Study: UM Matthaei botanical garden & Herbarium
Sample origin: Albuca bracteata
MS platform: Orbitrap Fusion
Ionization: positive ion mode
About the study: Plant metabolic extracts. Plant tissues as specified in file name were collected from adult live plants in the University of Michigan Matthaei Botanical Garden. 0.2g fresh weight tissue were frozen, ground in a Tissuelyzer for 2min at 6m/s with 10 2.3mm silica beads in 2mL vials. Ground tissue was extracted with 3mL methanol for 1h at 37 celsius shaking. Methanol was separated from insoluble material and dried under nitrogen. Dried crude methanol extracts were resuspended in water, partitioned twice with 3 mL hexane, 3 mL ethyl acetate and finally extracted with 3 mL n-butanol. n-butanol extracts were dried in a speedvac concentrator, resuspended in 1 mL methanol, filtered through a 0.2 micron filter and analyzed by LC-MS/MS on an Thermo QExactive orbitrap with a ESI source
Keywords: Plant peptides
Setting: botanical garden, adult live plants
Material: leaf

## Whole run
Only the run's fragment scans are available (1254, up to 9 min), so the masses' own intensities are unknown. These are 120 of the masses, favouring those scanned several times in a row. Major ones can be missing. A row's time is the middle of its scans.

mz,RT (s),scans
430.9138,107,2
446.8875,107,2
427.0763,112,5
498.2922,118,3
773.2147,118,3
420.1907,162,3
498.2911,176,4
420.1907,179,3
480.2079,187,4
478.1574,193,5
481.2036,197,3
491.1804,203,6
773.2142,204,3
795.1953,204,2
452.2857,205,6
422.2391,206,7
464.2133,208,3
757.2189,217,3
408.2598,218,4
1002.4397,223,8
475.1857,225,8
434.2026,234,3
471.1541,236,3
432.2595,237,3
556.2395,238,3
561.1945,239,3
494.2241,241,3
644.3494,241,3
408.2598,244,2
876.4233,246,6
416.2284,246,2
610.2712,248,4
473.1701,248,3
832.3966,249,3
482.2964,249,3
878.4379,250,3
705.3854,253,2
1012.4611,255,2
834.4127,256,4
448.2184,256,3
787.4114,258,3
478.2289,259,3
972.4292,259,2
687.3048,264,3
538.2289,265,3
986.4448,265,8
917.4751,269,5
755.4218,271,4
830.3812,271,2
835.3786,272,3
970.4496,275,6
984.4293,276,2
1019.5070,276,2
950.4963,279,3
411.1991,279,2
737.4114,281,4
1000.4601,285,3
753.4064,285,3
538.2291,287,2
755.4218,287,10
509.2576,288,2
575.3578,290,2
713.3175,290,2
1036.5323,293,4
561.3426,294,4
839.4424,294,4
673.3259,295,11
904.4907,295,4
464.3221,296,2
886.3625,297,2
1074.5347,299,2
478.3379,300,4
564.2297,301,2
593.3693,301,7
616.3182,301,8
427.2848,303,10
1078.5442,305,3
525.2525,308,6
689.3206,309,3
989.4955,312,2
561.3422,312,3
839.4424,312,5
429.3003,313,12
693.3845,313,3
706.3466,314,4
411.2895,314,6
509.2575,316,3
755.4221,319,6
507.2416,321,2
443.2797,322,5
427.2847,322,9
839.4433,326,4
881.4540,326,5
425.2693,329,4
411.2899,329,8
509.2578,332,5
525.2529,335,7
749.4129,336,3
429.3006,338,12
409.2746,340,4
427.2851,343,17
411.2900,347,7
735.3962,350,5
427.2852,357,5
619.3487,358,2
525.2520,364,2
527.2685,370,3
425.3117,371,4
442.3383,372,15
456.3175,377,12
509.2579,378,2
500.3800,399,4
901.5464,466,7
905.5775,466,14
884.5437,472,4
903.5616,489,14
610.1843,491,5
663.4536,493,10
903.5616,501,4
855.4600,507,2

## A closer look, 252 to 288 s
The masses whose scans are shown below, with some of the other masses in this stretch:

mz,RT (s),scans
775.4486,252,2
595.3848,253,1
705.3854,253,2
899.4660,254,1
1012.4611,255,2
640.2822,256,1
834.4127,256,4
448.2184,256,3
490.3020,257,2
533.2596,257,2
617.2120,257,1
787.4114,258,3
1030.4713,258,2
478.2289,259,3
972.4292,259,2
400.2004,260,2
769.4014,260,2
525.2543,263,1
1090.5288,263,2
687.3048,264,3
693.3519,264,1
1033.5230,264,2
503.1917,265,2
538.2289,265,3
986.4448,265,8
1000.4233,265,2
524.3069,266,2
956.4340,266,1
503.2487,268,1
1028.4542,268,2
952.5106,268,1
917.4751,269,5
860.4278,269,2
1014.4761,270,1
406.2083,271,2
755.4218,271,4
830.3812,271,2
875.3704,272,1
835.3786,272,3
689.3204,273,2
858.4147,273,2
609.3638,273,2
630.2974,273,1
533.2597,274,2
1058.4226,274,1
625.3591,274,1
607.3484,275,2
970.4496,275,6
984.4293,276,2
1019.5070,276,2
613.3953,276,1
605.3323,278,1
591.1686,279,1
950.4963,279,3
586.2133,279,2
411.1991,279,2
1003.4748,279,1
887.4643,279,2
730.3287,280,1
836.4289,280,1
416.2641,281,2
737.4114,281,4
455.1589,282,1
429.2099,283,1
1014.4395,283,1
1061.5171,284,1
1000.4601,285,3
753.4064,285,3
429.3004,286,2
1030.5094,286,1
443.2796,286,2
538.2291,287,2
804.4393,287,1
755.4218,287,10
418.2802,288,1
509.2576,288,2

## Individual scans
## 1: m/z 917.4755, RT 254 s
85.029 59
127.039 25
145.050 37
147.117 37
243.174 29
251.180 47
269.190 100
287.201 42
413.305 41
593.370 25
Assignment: Ion formula C45H73O19+; adduct and structure open. Confidence 1.00. Class: Steroids and steroid derivatives.
Annotated peaks:
85.029 C4H5O2+
127.039 C6H7O3+
145.050 C6H9O4+
147.117 C11H15+
243.174 C17H23O+
251.180 C19H23+
269.190 C19H25O+
287.201 C19H27O2+
413.305 C27H41O3+
593.370 C33H53O9+

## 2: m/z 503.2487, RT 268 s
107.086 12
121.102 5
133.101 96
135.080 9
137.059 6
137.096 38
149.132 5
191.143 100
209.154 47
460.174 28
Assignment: C24H39O11+; most likely C24H38O11 as [M+H]+. No structure assigned. Confidence 0.98. Class: Fatty Acyls.
Annotated peaks:
107.086 C8H11+
121.102 C9H13+
133.101 C10H13+
135.080 C9H11O+
137.059 C8H9O2+
137.096 C9H13O+
149.132 C11H17+
191.143 C13H19O+
209.154 C13H21O2+
Ranked candidates for C24H38O11 [M+H]+:
Eriojaposide A, CC1=CC(=O)CC(C)(C)C1C=CC(C)OC1OC(COC2OCC(O)C(O)C2O)C(O)C(O)C1O: 0.27
CC1=CC(=O)CC(C)(C)C1C=CC(C)OC1OC(COC2OC(CO)C(O)C2O)C(O)C(O)C1O: 0.10
3-Oxo-alpha-ionol 9-[apiosyl-(1->6)-glucoside], CC1=CC(=O)CC(C)(C)C1C=CC(C)OC1OC(COC2OCC(O)(CO)C2O)C(O)C(O)C1O: 0.08
other: 0.55

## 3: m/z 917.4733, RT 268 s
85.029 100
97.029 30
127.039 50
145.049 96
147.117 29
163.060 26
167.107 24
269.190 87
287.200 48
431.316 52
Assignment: Ion formula C45H73O19+; adduct and structure open. Confidence 1.00. Class: Steroids and steroid derivatives.
Annotated peaks:
85.029 C4H5O2+
97.029 C5H5O2+
127.039 C6H7O3+
145.049 C6H9O4+
147.117 C11H15+
163.060 C6H11O5+
167.107 C10H15O2+
269.190 C19H25O+
287.200 C19H27O2+
431.316 C27H43O4+

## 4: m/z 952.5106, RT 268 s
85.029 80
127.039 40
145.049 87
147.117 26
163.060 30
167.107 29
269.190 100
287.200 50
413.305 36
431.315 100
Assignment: C45H78NO20+; most likely C45H74O20 as [M+NH4]+. No structure assigned. Confidence 0.81. Class: Steroids and steroid derivatives.
Annotated peaks:
85.029 C4H5O2+
127.039 C6H7O3+
145.049 C6H9O4+
147.117 C11H15+
163.060 C6H11O5+
167.107 C10H15O2+
269.190 C19H25O+
287.200 C19H27O2+
413.305 C27H41O3+
431.315 C27H43O4+
Ranked candidates for C45H74O20 [M+NH4]+:
CC(CCC1(O)OC2CC3C4CCC5CC(OC6OC(CO)C(O)C(O)C6OC6OC(CO)C(O)C(O)C6O)CCC5(C)C4CC(=O)C3(C)C2C1C)COC1OC(CO)C(O)C(O)C1O: 0.06
Ampeloside Bs1, CC1CCC2(OC1)OC1CC3C4CC(O)C5CC(OC6OC(CO)C(OC7OC(CO)C(O)C(OC8OC(CO)C(O)C(O)C8O)C7O)C(O)C6O)C(O)CC5(C)C4CCC3(C)C1C2C: 0.05
other: 0.89

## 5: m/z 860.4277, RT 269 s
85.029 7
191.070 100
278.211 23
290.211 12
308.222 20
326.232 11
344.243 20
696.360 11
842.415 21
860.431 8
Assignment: Best ion formula, uncertain: C41H66NO18+. Confidence 0.51.
Annotated peaks:
85.029 C4H5O2+
191.070 C11H11O3+
278.211 C17H28NO2+
290.211 C18H28NO2+
308.222 C18H30NO3+
326.232 C18H32NO4+
344.243 C18H34NO5+
696.360 C35H54NO13+
842.415 C41H64NO17+ loss of H2O
860.431 C41H66NO18+ precursor

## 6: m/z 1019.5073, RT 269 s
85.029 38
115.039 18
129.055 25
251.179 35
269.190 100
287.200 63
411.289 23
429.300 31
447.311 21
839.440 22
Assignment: C49H79O22+; most likely C49H78O22 as [M+H]+. No structure assigned. Confidence 0.77. Class: Steroids and steroid derivatives.
Annotated peaks:
85.029 C4H5O2+
115.039 C5H7O3+
129.055 C6H9O3+
251.179 C19H23+
269.190 C19H25O+
287.200 C19H27O2+
411.289 C27H39O3+
429.300 C27H41O4+
447.311 C27H43O5+
839.440 C43H67O16+

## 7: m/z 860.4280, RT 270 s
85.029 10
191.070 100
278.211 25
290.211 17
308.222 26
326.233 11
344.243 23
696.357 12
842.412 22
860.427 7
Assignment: Best ion formula, uncertain: C41H66NO18+. Confidence 0.51.
Annotated peaks:
85.029 C4H5O2+
191.070 C11H11O3+
278.211 C17H28NO2+
290.211 C18H28NO2+
308.222 C18H30NO3+
326.233 C18H32NO4+
344.243 C18H34NO5+
696.357 C35H54NO13+
860.427 C41H66NO18+ precursor

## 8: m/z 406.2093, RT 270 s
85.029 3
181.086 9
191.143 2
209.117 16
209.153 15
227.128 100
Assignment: C18H32NO9+; most likely C18H28O9 as [M+NH4]+. No structure assigned. Confidence 0.97. Class: Fatty Acyls.
Annotated peaks:
181.086 C10H13O3+
209.117 C12H17O3+
209.153 C13H21O2+
227.128 C12H19O4+
Ranked candidates for C18H28O9 [M+NH4]+:
COc1cc(CCCOC2OC(CO)C(O)C(O)C2O)cc(OC)c1OC: 0.50
other: 0.50

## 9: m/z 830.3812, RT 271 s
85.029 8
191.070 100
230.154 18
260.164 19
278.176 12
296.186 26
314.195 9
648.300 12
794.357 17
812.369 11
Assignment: Mass differences fit H2O to 812.369, 2 H2O to 794.357. By mass alone: 85.029 C4H5O2+.

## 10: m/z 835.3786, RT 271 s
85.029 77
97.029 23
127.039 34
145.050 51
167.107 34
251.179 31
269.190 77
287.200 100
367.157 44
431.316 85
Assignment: C39H63O17S+; most likely C39H62O17S as [M+H]+. No structure assigned. Confidence 0.83. Class: Steroids and steroid derivatives.
Annotated peaks:
85.029 C4H5O2+
97.029 C5H5O2+
127.039 C6H7O3+
145.050 C6H9O4+
167.107 C10H15O2+
251.179 C19H23+
269.190 C19H25O+
287.200 C19H27O2+
367.157 C19H27O5S+
431.316 C27H43O4+

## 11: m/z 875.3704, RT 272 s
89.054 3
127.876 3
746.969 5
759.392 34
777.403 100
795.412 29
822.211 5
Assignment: Best ion formula, uncertain: C39H64NaO18S+. Confidence 0.68.
Annotated peaks:
777.403 C39H62NaO14+ loss of H2O4S
795.412 C39H64NaO15+ loss of SO3

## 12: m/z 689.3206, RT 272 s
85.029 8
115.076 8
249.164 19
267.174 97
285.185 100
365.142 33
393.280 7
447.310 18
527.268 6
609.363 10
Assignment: C33H53O13S+; most likely C33H52O13S as [M+H]+. No structure assigned. Confidence 0.84. Class: Steroids and steroid derivatives.
Annotated peaks:
85.029 C4H5O2+
115.076 C6H11O2+
249.164 C19H21+
267.174 C19H23O+
285.185 C19H25O2+
365.142 C19H25O5S+
527.268 C27H43O8S+
609.363 C33H53O10+ loss of SO3

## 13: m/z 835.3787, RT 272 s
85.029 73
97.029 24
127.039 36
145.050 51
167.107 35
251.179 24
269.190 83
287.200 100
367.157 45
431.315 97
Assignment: C39H63O17S+; most likely C39H62O17S as [M+H]+. No structure assigned. Confidence 0.83. Class: Steroids and steroid derivatives.
Annotated peaks:
85.029 C4H5O2+
97.029 C5H5O2+
127.039 C6H7O3+
145.050 C6H9O4+
167.107 C10H15O2+
251.179 C19H23+
269.190 C19H25O+
287.200 C19H27O2+
367.157 C19H27O5S+
431.315 C27H43O4+

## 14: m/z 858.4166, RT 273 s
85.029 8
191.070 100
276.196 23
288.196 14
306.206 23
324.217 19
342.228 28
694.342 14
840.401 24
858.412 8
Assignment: By mass alone: 85.029 C4H5O2+.

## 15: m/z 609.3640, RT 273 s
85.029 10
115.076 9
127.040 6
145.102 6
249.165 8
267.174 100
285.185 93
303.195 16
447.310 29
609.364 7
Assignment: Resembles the [M+H]+ spectrum of (1beta,3beta,9xi,11alpha,14xi)-1,3,11-Trihydroxyfurosta-5,20(22),25-trien-27-yl beta-D-glucopyranoside (C=C(CCC1=C(C)C2C(CC3C4CC=C5CC(O)CC(O)C5(C)C4C(O)CC32C)O1)COC1OC(CO)C(O)C(O)C1O, m/z 607.3477); the precursor differs by +H2. Formula C33H52O10, [M+H]+. The formula is firmer than the structure.
Annotated peaks:
85.029 C4H5O2+
115.076 C6H11O2+
127.040 C6H7O3+
145.102 C11H13+
249.165 C19H21+
267.174 C19H23O+
285.185 C19H25O2+
303.195 C19H27O3+
447.310 C27H43O5+
609.364 C33H53O10+ precursor

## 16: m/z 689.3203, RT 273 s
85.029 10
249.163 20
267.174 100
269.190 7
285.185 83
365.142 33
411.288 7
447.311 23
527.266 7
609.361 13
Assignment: C33H53O13S+; most likely C33H52O13S as [M+H]+. No structure assigned. Confidence 0.85. Class: Steroids and steroid derivatives.
Annotated peaks:
85.029 C4H5O2+
249.163 C19H21+
267.174 C19H23O+
269.190 C19H25O+
285.185 C19H25O2+
365.142 C19H25O5S+
411.288 C27H39O3+
447.311 C27H43O5+
527.266 C27H43O8S+
609.361 C33H53O10+ loss of SO3

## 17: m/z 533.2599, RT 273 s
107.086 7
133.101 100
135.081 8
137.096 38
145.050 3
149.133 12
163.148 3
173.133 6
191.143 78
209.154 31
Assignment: [M+H]+ of C25H40O12; a weak lead is CC1=CC(=O)CC(C)(C)C1C=CC(C)OC1OC(CO)C(O)C(O)C1OC1OC(CO)C(O)C(O)C1O or something close to it. Confidence 0.51. Class: Fatty Acyls.
Annotated peaks:
107.086 C8H11+
133.101 C10H13+
135.081 C9H11O+
137.096 C9H13O+
149.133 C11H17+
173.133 C13H17+
191.143 C13H19O+
209.154 C13H21O2+
Ranked candidates for C25H40O12 [M+H]+:
CC1=CC(=O)CC(C)(C)C1C=CC(C)OC1OC(CO)C(O)C(O)C1OC1OC(CO)C(O)C(O)C1O: 0.12
CC1=CC(=O)CC(C)(C)C1C=CC(C)OC1OC(COC2OC(CO)C(O)C(O)C2O)C(O)C(O)C1O: 0.11
other: 0.77

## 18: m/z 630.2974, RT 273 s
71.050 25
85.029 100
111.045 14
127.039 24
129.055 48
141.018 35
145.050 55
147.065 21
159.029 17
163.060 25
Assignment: Best ion formula, uncertain: C26H48NO16+. Confidence 0.89.
Annotated peaks:
71.050 C4H7O+
85.029 C4H5O2+
111.045 C6H7O2+
127.039 C6H7O3+
129.055 C6H9O3+
141.018 C6H5O4+
145.050 C6H9O4+
147.065 C6H11O4+
159.029 C6H7O5+
163.060 C6H11O5+

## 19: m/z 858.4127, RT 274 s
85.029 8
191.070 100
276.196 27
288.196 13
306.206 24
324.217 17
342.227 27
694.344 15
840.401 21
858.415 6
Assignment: Mass differences fit H2O to 840.401. By mass alone: 85.029 C4H5O2+.

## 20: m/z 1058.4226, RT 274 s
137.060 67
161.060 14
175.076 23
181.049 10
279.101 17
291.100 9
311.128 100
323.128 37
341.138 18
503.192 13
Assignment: Best ion formula, uncertain: C52H68NO22+. Confidence 0.69.
Annotated peaks:
137.060 C8H9O2+
161.060 C10H9O2+
175.076 C11H11O2+
181.049 C9H9O4+
279.101 C18H15O3+
311.128 C19H19O4+
323.128 C20H19O4+
341.138 C20H21O5+
503.192 C26H31O10+

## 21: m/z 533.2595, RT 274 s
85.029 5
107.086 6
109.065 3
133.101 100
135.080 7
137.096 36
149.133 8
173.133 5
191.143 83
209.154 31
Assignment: [M+H]+ of C25H40O12; a weak lead is CC1=CC(=O)CC(C)(C)C1C=CC(C)OC1OC(CO)C(O)C(O)C1OC1OC(CO)C(O)C(O)C1O or something close to it. Confidence 0.51. Class: Fatty Acyls.
Annotated peaks:
85.029 C4H5O2+
107.086 C8H11+
133.101 C10H13+
135.080 C9H11O+
137.096 C9H13O+
149.133 C11H17+
173.133 C13H17+
191.143 C13H19O+
209.154 C13H21O2+
Ranked candidates for C25H40O12 [M+H]+:
CC1=CC(=O)CC(C)(C)C1C=CC(C)OC1OC(CO)C(O)C(O)C1OC1OC(CO)C(O)C(O)C1O: 0.12
CC1=CC(=O)CC(C)(C)C1C=CC(C)OC1OC(COC2OC(CO)C(O)C(O)C2O)C(O)C(O)C1O: 0.11
other: 0.77

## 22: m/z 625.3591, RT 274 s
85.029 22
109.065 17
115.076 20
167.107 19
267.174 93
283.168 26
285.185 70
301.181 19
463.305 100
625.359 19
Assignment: Best ion formula, uncertain: C33H53O11+. Confidence 0.80. Class: Steroids and steroid derivatives.
Annotated peaks:
85.029 C4H5O2+
109.065 C7H9O+
115.076 C6H11O2+
167.107 C10H15O2+
267.174 C19H23O+
285.185 C19H25O2+
301.181 C19H25O3+
463.305 C27H43O6+
625.359 C33H53O11+ precursor
Ranked candidates for C33H52O11 [M+H]+:
CC1C2C(CC3C4CC=C5CC(O)CC(O)C5(C)C4C(O)CC32C)OC12CCC(C)(COC1OC(CO)C(O)C(O)C1O)O2: 0.18
C=C(CCC1(O)OC2CC3C4CC=C5CC(O)CC(O)C5(C)C4C(O)CC3(C)C2C1C)COC1OC(CO)C(O)C(O)C1O: 0.04
other: 0.78

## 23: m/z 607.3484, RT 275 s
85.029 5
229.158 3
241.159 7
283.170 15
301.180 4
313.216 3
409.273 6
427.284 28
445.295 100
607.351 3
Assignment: Ion formula C33H51O10+; adduct and structure open. Confidence 1.00.
Annotated peaks:
85.029 C4H5O2+
241.159 C17H21O+
283.170 C19H23O2+
301.180 C19H25O3+
409.273 C27H37O3+
427.284 C27H39O4+
445.295 C27H41O5+
607.351 C33H51O10+ precursor

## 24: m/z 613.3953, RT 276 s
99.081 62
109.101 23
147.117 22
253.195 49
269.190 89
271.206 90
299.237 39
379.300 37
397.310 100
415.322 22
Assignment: C33H57O10+; most likely C33H56O10 as [M+H]+. No structure assigned. Confidence 0.75. Class: Steroids and steroid derivatives.
Annotated peaks:
99.081 C6H11O+
109.101 C8H13+
147.117 C11H15+
253.195 C19H25+
269.190 C19H25O+
271.206 C19H27O+
299.237 C21H31O+
415.322 C27H43O3+
Ranked candidates for C33H56O10 [M+H]+:
CC(CO)CCC(O)C(C)C1C(O)CC2C3CC=C4CC(OC5OC(CO)C(O)C(O)C5O)CCC4(C)C3C(O)CC21C: 0.15
CC(CCC(O)C(C)C1C(O)CC2C3CC=C4CC(O)CCC4(C)C3C(O)CC21C)COC1OC(CO)C(O)C(O)C1O: 0.09
CC(C)C(O)CC(O)C(C)C1C(O)CC2C3CC=C4CC(OC5OC(CO)C(O)C(O)C5O)CCC4(C)C3C(O)CC21C: 0.05
CC(C(O)CCC(C)(C)O)C1C(O)CC2C3CC=C4CC(O)CC(OC5OC(CO)C(O)C(O)C5O)C4(C)C3CCC21C: 0.03
other: 0.68

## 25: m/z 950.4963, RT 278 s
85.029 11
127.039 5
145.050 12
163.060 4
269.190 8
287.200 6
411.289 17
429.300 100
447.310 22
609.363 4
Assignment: C45H76NO20+; most likely C45H72O20 as [M+NH4]+. No structure assigned. Confidence 0.99. Class: Steroids and steroid derivatives.
Annotated peaks:
85.029 C4H5O2+
127.039 C6H7O3+
145.050 C6H9O4+
269.190 C19H25O+
287.200 C19H27O2+
411.289 C27H39O3+
429.300 C27H41O4+
447.310 C27H43O5+

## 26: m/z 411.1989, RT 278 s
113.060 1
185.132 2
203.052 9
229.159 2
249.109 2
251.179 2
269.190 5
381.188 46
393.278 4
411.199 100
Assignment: Tentative formulas, best first: C25H31O3S+, score 0.19. Mass differences fit CH2O to 381.188.

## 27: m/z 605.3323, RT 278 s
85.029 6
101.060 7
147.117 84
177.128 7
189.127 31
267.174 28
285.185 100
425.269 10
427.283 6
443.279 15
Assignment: Ion formula C33H49O10+; adduct and structure open. Confidence 0.97.
Annotated peaks:
85.029 C4H5O2+
101.060 C5H9O2+
147.117 C11H15+
177.128 C12H17O+
189.127 C13H17O+
267.174 C19H23O+
285.185 C19H25O2+
425.269 C27H37O4+
427.283 C27H39O4+
443.279 C27H39O5+

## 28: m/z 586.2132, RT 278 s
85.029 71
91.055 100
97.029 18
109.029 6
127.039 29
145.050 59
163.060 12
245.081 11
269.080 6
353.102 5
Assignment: C26H36NO14+; most likely C26H32O14 as [M+NH4]+. No structure assigned. Confidence 1.00.
Annotated peaks:
85.029 C4H5O2+
91.055 C7H7+
97.029 C5H5O2+
109.029 C6H5O2+
127.039 C6H7O3+
145.050 C6H9O4+
163.060 C6H11O5+
245.081 C14H13O4+
269.080 C16H13O4+

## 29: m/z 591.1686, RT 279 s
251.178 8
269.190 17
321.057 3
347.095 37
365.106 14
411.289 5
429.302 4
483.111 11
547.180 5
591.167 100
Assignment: Elutes with scan 28, and the two masses fit one molecule, C26H32O14, as [M+NH4]+ there and [M+Na]+ here. The ion is then C26H32NaO14+.
Annotated peaks:
269.190 C19H25O+
321.057 C13H14NaO8+
347.095 C12H20NaO10+
365.106 C12H22NaO11+
547.180 C25H32NaO12+ loss of CO2
591.167 C26H32NaO14+ precursor
Ranked candidates for C26H32O14 [M+Na]+:
O=C(OCc1ccccc1)c1c(O)cccc1OC1OC(COC2OC(CO)C(O)C(O)C2O)C(O)C(O)C1O (in silico): 0.13
other: 0.87

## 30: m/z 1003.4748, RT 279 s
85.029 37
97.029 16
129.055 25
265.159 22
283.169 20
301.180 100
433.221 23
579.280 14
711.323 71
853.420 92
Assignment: Best ion formula, uncertain: C48H75O22+. Confidence 0.89.
Annotated peaks:
85.029 C4H5O2+
97.029 C5H5O2+
129.055 C6H9O3+
265.159 C19H21O+
283.169 C19H23O2+
301.180 C19H25O3+
433.221 C24H33O7+
579.280 C30H43O11+
711.323 C35H51O15+
853.420 C43H65O17+

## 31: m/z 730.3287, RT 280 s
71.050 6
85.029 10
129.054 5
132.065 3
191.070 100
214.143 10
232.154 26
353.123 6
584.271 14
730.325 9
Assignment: Best ion formula, uncertain: C34H52NO16+. A better scan would help confirm this. Confidence 0.61.
Annotated peaks:
71.050 C4H7O+
85.029 C4H5O2+
129.054 C6H9O3+
191.070 C11H11O3+
214.143 C11H20NO3+
232.154 C11H22NO4+
353.123 C17H21O8+
584.271 C28H42NO12+
730.325 C34H52NO16+ precursor

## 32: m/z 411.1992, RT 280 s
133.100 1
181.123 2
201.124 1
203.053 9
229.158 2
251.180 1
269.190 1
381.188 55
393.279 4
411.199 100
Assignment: Tentative formulas, best first: C19H32NaO8+, score 0.46; C25H31O3S+, score 0.34. Mass differences fit CH2O to 381.188.

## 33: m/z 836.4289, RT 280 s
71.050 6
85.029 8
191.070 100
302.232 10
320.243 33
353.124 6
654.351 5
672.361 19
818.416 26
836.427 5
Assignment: Ion formula C39H66NO18+; adduct and structure open. Confidence 0.96. Class: Steroids and steroid derivatives. A better scan would help confirm this.
Annotated peaks:
71.050 C4H7O+
85.029 C4H5O2+
191.070 C11H11O3+
302.232 C16H32NO4+
320.243 C16H34NO5+
353.124 C17H21O8+
654.351 C33H52NO12+
672.361 C33H54NO13+
818.416 C39H64NO17+ loss of H2O
836.427 C39H66NO18+ precursor

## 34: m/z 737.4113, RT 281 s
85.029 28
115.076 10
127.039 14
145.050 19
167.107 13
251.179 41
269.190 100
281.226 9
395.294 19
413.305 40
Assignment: Ion formula C39H61O13+; adduct and structure open. Confidence 1.00. Class: Steroids and steroid derivatives.
Annotated peaks:
85.029 C4H5O2+
115.076 C6H11O2+
127.039 C6H7O3+
145.050 C6H9O4+
167.107 C10H15O2+
251.179 C19H23+
269.190 C19H25O+
281.226 C21H29+
395.294 C27H39O2+
413.305 C27H41O3+

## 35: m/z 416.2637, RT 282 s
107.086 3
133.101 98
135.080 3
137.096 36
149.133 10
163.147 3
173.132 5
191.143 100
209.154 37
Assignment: C21H38NO7+; most likely C21H34O7 as [M+NH4]+. No structure assigned. Confidence 0.74.
Annotated peaks:
133.101 C10H13+
137.096 C9H13O+
149.133 C11H17+
173.132 C13H17+
191.143 C13H19O+
209.154 C13H21O2+

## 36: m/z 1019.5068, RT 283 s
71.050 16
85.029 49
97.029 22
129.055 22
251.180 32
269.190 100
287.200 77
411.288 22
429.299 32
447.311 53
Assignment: C49H79O22+; most likely C49H78O22 as [M+H]+. No structure assigned. Confidence 0.78. Class: Steroids and steroid derivatives.
Annotated peaks:
71.050 C4H7O+
85.029 C4H5O2+
97.029 C5H5O2+
129.055 C6H9O3+
251.180 C19H23+
269.190 C19H25O+
287.200 C19H27O2+
411.288 C27H39O3+
429.299 C27H41O4+
447.311 C27H43O5+

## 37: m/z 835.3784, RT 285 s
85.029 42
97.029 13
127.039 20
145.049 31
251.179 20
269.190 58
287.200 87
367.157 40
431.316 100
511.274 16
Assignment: C39H63O17S+; most likely C39H62O17S as [M+H]+. No structure assigned. Confidence 0.83. Class: Steroids and steroid derivatives.
Annotated peaks:
85.029 C4H5O2+
97.029 C5H5O2+
127.039 C6H7O3+
145.049 C6H9O4+
251.179 C19H23+
269.190 C19H25O+
287.200 C19H27O2+
367.157 C19H27O5S+
431.316 C27H43O4+

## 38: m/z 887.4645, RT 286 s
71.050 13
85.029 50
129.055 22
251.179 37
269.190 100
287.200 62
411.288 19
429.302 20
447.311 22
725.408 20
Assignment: C44H71O18+; most likely C44H70O18 as [M+H]+. No structure assigned. Confidence 0.94. Class: Steroids and steroid derivatives.
Annotated peaks:
71.050 C4H7O+
85.029 C4H5O2+
129.055 C6H9O3+
251.179 C19H23+
269.190 C19H25O+
287.200 C19H27O2+
411.288 C27H39O3+
429.302 C27H41O4+
447.311 C27H43O5+
725.408 C38H61O13+

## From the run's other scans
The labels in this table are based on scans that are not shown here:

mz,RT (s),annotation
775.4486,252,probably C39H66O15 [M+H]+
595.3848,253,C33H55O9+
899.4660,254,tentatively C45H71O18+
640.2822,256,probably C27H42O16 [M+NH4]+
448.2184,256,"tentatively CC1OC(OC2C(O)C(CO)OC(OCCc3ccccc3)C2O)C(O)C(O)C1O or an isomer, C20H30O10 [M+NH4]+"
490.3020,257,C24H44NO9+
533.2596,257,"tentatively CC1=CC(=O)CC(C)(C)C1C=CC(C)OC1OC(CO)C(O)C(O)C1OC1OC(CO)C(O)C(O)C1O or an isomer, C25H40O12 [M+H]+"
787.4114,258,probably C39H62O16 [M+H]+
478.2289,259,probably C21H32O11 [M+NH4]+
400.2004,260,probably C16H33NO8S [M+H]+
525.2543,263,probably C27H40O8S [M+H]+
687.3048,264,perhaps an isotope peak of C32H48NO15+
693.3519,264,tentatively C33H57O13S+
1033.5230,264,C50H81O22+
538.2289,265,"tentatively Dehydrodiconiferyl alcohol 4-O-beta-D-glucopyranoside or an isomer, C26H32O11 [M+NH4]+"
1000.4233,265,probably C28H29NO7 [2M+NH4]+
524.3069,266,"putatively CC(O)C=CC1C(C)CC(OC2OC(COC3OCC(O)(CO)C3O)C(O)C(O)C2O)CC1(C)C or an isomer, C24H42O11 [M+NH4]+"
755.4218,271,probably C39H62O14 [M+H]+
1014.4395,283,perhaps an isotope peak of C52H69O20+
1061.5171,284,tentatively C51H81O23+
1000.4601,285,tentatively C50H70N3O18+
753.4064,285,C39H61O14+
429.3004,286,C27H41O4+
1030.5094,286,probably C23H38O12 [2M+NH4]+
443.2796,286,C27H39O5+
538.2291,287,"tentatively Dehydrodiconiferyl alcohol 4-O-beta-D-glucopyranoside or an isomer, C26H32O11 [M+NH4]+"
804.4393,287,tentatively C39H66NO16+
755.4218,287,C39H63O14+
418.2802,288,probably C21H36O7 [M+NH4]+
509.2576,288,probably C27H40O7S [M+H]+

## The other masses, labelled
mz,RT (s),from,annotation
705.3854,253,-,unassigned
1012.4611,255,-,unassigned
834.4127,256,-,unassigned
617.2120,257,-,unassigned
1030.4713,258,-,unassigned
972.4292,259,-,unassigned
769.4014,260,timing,probably [M+H-H2O]+ of the molecule that gives 787.4114 (C39H62O16)
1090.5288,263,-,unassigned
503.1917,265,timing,probably [M+H-H2O]+ of the molecule that gives 538.2289 (C26H32O11)
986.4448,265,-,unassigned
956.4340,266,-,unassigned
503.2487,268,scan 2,probably C24H38O11 [M+H]+
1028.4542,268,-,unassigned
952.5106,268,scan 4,probably C45H74O20 [M+NH4]+
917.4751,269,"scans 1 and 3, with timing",probably [M+H-H2O]+ of the molecule that gives 952.5106 (C45H74O20)
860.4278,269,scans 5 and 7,tentatively C41H66NO18+
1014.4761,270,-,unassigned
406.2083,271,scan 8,probably C18H28O9 [M+NH4]+
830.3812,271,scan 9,unassigned
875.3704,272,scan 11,tentatively C39H64NaO18S+
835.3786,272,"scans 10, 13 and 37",probably C39H62O17S [M+H]+
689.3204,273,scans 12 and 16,probably C33H52O13S [M+H]+
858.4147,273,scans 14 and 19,unassigned
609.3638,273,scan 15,probably C33H52O10 [M+H]+
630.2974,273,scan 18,tentatively C26H48NO16+
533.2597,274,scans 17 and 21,"tentatively CC1=CC(=O)CC(C)(C)C1C=CC(C)OC1OC(CO)C(O)C(O)C1OC1OC(CO)C(O)C(O)C1O or an isomer, C25H40O12 [M+H]+"
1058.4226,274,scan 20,tentatively C52H68NO22+
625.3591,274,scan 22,tentatively C33H53O11+
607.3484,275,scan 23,C33H51O10+
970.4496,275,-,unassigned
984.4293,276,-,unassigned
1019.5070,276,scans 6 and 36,probably C49H78O22 [M+H]+
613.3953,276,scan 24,probably C33H56O10 [M+H]+
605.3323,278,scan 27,C33H49O10+
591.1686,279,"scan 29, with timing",probably [M+Na]+ of the molecule that gives 586.2133 (C26H32O14)
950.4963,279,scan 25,probably C45H72O20 [M+NH4]+
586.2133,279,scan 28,probably C26H32O14 [M+NH4]+
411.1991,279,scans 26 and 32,unassigned
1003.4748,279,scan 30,tentatively C48H75O22+
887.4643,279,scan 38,probably C44H70O18 [M+H]+
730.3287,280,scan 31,tentatively C34H52NO16+
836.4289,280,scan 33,probably C39H66NO18+
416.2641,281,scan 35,probably C21H34O7 [M+NH4]+
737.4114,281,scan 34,C39H61O13+
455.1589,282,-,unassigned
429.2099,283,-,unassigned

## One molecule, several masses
- At 258 s, 2 masses probably come from one molecule, C39H62O16: 787.4114 [M+H]+ and 769.4014 [M+H-H2O]+.
- At 265 s, 2 masses probably come from one molecule, tentatively Dehydrodiconiferyl alcohol 4-O-beta-D-glucopyranoside or an isomer (C26H32O11): 538.2289 [M+NH4]+ and 503.1917 [M+H-H2O]+.
- At 268 s, 2 masses probably come from one molecule, C45H74O20: 952.5106 [M+NH4]+ and 917.4751 [M+H-H2O]+.
- At 279 s, 2 masses probably come from one molecule, C26H32O14: 586.2133 [M+NH4]+ and 591.1686 [M+Na]+.